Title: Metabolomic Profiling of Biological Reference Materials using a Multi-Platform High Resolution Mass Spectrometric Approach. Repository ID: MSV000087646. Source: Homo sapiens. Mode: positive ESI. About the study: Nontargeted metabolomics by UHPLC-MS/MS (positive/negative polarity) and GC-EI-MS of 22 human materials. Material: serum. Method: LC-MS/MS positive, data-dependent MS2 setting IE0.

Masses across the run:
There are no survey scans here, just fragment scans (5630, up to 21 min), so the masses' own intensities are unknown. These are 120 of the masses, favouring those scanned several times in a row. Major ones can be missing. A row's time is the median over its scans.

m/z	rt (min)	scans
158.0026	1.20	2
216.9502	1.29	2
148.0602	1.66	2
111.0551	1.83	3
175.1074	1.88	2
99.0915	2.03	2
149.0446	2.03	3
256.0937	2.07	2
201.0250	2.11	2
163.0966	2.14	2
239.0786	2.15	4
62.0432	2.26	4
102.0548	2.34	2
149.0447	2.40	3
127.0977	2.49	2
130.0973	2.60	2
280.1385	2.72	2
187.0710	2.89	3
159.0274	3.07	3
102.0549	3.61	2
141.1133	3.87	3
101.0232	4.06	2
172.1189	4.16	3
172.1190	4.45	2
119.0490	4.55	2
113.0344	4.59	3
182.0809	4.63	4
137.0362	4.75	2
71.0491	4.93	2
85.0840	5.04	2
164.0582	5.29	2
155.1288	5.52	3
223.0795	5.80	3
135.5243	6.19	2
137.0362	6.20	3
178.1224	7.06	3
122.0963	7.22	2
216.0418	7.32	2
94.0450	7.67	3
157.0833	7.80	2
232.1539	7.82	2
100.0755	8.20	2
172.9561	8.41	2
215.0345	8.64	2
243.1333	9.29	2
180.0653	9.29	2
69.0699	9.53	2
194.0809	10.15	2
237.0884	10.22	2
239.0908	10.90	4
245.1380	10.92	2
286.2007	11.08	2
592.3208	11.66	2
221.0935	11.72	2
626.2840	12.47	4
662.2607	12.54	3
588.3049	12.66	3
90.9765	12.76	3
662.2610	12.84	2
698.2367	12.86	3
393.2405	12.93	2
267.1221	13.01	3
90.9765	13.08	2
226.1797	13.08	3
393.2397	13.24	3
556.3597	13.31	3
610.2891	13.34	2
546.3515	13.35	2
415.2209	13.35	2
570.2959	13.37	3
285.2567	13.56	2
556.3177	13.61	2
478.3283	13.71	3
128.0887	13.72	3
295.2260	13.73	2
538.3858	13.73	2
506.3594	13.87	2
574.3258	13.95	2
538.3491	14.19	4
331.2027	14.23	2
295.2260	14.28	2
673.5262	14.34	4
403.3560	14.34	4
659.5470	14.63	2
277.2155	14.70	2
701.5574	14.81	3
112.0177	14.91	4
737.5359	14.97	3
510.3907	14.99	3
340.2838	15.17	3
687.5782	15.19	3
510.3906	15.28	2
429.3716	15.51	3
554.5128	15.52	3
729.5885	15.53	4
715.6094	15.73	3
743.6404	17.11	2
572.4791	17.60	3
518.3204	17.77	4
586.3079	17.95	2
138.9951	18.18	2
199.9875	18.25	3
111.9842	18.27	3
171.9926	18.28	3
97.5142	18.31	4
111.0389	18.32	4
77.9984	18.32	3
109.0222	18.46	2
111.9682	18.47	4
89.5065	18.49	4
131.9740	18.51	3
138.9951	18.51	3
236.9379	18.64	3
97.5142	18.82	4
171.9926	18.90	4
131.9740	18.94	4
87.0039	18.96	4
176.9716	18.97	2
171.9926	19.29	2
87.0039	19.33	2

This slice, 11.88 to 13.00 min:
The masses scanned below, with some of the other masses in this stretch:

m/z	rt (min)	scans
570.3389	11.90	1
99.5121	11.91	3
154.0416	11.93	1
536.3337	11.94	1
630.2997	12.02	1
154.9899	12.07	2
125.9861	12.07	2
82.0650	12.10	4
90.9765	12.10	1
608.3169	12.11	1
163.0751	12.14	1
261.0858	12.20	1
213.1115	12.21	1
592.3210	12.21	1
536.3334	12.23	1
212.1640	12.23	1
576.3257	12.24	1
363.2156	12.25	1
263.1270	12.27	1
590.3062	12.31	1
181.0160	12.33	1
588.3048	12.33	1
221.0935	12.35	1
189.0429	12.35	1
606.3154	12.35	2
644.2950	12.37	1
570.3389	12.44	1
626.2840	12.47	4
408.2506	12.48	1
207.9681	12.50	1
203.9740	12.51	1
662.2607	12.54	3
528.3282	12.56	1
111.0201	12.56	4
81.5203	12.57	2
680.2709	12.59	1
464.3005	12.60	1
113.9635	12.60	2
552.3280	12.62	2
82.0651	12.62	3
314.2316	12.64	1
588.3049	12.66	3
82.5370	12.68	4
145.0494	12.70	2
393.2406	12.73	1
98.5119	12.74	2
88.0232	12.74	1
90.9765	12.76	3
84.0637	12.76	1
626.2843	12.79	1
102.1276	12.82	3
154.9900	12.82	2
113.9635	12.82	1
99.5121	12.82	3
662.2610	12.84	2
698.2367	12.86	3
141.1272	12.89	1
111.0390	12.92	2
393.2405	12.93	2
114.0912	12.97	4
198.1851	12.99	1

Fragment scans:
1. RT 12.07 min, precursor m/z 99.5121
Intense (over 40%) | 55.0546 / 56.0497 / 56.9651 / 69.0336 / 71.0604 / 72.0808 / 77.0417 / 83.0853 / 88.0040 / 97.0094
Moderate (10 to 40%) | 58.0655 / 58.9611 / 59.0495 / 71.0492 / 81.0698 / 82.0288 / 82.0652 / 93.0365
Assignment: Unknown.

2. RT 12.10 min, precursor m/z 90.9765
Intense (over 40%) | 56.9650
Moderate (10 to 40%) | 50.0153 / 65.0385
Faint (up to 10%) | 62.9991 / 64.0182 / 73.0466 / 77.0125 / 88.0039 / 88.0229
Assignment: Not annotated.

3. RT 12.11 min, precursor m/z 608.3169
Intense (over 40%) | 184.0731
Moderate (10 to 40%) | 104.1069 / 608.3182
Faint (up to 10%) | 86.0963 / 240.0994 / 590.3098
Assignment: Tentative composition C28H51NO11P+. Another ion of the same compound would help confirm this.

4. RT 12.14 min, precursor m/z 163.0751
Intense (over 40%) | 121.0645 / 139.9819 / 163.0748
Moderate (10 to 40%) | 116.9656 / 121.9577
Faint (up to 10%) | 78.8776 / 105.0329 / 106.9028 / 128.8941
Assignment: Losses from the precursor: C2H2O to 121.0645. C10H11O2+; most likely C10H10O2 as [M+H]+. No structure assigned. This scan alone may not settle the call.
Ranked candidates for C10H10O2 [M+H]+:
  1,4-Diacetylbenzene, CC(=O)c1ccc(C(C)=O)cc1: 22%
  6-hydroxy-7-methyl-2,3-dihydroinden-1-one, Cc1c(O)ccc2c1C(=O)CC2: 5%
  5,6-bis(ethenyl)-4-methylidenepyran-2-one, C=CC1=C(C=C)C(=C)CC(=O)O1: 4%
  something else: 69%

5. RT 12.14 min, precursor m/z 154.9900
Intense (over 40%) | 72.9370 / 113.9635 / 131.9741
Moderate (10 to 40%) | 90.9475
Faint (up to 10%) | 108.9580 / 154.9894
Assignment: Likely inorganic or metal-containing ion.

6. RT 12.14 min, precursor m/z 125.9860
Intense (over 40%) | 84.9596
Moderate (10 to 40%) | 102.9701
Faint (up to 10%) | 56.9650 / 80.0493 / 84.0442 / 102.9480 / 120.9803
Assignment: Likely calcium adduct ion: CaC3H4NO2+.

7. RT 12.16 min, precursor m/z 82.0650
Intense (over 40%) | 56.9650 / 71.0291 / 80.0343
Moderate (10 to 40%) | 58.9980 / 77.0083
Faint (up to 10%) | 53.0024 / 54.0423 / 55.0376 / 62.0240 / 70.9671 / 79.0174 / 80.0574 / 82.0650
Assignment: Ion formula C5H8N+; adduct and structure open. Another ion of the same compound would help confirm this. Much of the strong signal is not assigned to this ion.

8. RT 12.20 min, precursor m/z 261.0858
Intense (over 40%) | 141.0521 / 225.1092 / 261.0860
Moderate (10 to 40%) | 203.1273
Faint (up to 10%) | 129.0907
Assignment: Losses from the precursor: HCl to 225.1092. Fragments: 225.1092 C10H18NaO4+, 203.1273 C10H19O4+, 141.0521 C5H10NaO3+, 129.0907 C7H13O2+. C10H19ClNaO4+; most likely C10H19ClO4 as [M+Na]+. No structure assigned.

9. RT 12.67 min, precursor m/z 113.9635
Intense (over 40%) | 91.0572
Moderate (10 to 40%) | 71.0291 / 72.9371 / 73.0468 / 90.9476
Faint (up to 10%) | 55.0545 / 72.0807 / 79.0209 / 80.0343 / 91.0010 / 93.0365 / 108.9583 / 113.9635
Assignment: Likely iron adduct ion: FeC2H4NO+. This scan alone may not settle the call.

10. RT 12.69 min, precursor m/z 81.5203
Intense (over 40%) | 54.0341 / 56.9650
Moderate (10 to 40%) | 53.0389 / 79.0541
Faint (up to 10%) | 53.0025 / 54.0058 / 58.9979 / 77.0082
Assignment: No annotation.

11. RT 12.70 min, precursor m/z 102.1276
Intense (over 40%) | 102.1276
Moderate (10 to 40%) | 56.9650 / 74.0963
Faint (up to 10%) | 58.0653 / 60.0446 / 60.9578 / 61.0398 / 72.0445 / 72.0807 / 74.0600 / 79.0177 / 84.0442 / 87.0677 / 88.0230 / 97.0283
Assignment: Losses from the precursor: C2H4 to 74.0963. Assigned ions: 74.0963 C4H12N+, 58.0653 C3H8N+. Tentative composition C6H16N+.

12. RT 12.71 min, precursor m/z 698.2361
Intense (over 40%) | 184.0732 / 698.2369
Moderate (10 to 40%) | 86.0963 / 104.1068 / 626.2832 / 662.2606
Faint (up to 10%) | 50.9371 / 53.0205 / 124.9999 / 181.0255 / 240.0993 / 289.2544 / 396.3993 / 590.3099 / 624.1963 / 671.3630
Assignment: Losses from the precursor: HCl to 662.2606. Low-mass fragments fit 104.1068 C5H14NO+, 86.0963 C5H12N+. Often a marker: 104.1068 (choline); isomers are possible.

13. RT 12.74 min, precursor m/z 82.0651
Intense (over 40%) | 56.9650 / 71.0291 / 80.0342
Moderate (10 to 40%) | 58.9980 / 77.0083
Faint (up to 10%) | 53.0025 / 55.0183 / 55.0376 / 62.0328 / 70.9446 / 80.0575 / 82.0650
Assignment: Ion formula C5H8N+; adduct and structure open. Another ion of the same compound would help confirm this. Much of the strong signal is not assigned to this ion.

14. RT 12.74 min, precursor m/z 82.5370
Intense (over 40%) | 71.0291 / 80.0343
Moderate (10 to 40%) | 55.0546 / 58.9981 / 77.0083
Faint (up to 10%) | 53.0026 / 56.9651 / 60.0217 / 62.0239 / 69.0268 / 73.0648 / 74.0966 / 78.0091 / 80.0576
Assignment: Unknown.

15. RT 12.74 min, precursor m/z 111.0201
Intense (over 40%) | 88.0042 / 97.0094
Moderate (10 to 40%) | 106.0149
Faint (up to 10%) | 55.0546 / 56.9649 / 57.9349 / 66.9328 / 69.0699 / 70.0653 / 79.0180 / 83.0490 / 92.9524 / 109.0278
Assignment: No annotation.

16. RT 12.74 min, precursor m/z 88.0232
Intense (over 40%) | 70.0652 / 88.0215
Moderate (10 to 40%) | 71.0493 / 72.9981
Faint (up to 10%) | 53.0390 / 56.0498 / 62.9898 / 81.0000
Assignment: No confident match or formula.

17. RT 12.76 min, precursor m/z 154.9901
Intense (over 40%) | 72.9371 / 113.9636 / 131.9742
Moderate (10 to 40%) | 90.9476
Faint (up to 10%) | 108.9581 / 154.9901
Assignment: Likely inorganic or metal-containing ion.

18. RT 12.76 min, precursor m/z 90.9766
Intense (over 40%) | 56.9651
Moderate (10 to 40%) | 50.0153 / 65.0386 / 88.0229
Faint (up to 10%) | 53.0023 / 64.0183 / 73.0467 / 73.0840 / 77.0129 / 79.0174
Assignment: No confident match or formula.

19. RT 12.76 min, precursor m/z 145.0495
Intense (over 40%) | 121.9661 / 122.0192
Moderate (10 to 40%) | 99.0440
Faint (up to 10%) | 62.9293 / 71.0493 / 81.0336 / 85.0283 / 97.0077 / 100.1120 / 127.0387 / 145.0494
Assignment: Losses from the precursor: CH2O2 to 99.0440. Ion formula C6H9O4+; adduct and structure open. Much of the strong signal is not assigned to this ion.

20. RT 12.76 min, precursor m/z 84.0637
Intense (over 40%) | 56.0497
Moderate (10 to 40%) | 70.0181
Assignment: C4H7N2+; most likely C4H6N2 as [M+H]+. No structure assigned. What was isolated is the M+1 isotope of that ion.

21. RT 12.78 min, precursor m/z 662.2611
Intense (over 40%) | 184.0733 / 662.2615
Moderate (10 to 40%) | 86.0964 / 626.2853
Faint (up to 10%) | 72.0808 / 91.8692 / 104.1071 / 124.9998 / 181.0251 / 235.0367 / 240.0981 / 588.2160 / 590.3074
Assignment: Losses from the precursor: HCl to 626.2853. Low-mass fragments fit 104.1071 C5H14NO+, 86.0964 C5H12N+. Often a marker: 104.1071 (choline); isomers are possible.

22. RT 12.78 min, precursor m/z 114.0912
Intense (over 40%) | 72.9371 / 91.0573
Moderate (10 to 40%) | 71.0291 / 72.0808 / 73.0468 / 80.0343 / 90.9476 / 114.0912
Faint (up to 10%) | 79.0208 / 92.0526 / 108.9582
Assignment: Losses from the precursor: C2H2O to 72.0808. Ion formula C6H12NO+; adduct and structure open. Another ion of the same compound would help confirm this. Much of the strong signal is not assigned to this ion.

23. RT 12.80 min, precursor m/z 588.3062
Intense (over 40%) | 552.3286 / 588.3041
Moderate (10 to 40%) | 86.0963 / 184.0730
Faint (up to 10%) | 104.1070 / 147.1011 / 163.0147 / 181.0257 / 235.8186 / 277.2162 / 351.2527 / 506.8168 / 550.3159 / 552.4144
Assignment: Losses from the precursor: HCl to 552.3286. Low-mass fragments fit 104.1070 C5H14NO+, 86.0963 C5H12N+.

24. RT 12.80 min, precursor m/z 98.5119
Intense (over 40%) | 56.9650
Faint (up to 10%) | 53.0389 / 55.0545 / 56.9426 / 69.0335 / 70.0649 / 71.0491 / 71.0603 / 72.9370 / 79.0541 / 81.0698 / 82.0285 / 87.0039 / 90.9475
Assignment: No confident match or formula.

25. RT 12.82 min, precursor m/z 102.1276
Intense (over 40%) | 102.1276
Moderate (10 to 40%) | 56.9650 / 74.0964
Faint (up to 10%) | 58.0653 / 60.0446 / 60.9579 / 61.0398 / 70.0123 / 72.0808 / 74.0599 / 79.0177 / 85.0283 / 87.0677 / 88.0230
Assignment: Losses from the precursor: C2H4 to 74.0964. Tentative composition C6H16N+.

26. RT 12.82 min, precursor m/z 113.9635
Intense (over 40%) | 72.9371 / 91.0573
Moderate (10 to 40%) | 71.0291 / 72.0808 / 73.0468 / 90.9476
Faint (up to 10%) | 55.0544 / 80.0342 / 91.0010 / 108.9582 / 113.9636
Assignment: Likely iron adduct ion: FeC2H4NO+. This scan alone may not settle the call.

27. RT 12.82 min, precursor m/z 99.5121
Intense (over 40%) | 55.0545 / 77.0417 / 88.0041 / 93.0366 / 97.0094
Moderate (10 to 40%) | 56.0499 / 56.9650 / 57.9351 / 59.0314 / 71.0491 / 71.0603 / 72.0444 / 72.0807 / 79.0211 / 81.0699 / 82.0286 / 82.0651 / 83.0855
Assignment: Not annotated.

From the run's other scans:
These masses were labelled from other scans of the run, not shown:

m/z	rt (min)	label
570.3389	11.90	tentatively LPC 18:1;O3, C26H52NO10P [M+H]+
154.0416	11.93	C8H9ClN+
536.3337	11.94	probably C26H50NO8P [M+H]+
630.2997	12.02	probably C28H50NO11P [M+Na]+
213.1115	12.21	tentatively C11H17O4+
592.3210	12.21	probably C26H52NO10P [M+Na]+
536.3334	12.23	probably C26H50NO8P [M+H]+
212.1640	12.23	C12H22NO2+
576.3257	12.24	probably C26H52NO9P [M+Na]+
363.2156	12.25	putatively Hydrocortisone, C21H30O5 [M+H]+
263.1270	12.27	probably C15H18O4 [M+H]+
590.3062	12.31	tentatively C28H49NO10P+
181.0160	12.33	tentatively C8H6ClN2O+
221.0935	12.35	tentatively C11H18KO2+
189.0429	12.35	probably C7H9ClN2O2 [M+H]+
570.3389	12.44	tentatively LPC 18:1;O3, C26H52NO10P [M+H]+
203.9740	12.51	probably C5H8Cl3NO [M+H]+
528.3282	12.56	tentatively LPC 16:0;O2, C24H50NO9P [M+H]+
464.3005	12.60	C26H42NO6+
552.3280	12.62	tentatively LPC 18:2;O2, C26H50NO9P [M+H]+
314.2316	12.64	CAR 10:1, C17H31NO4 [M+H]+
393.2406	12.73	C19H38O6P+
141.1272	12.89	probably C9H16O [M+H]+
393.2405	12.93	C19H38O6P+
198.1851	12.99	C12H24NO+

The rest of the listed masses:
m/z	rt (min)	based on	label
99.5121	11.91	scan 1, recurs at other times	no label (perhaps background, or a peak's tail)
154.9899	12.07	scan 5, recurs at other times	probably an inorganic or metal-containing ion (perhaps background, or a peak's tail)
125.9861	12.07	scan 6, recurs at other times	probably a calcium adduct ion (perhaps background, or a peak's tail)
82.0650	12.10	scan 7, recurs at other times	probably C5H8N+ (the spectrum may be mixed) (perhaps background, or a peak's tail)
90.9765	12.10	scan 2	no label
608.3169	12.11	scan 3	tentatively C28H51NO11P+
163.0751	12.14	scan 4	probably C10H10O2 [M+H]+
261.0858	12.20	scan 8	probably C10H19ClO4 [M+Na]+
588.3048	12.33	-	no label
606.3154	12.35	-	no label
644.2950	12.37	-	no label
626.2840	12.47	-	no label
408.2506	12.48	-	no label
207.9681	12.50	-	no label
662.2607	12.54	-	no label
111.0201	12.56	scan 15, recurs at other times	no label (perhaps background, or a peak's tail)
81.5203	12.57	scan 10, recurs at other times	no label (perhaps background, or a peak's tail)
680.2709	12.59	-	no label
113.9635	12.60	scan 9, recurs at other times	probably an iron adduct ion (perhaps background, or a peak's tail)
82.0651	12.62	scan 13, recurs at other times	probably C5H8N+ (the spectrum may be mixed) (perhaps background, or a peak's tail)
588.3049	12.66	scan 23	no label
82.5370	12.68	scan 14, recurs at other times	no label (perhaps background, or a peak's tail)
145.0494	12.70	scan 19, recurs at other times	probably C6H9O4+ (the spectrum may be mixed) (perhaps background, or a peak's tail)
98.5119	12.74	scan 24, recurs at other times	no label (perhaps background, or a peak's tail)
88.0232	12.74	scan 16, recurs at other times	no label (perhaps background, or a peak's tail)
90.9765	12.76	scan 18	no label
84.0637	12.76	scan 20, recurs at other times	perhaps an isotope peak of C4H7N2+ (perhaps background, or a peak's tail)
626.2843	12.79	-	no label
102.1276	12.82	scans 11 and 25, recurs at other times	tentatively C6H16N+ (perhaps background, or a peak's tail)
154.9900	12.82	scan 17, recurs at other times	probably an inorganic or metal-containing ion (perhaps background, or a peak's tail)
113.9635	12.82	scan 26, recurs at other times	probably an iron adduct ion (perhaps background, or a peak's tail)
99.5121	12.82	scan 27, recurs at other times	no label (perhaps background, or a peak's tail)
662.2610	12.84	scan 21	no label
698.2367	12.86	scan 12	no label
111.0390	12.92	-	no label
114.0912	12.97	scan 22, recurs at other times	probably C6H12NO+ (the spectrum may be mixed) (perhaps background, or a peak's tail)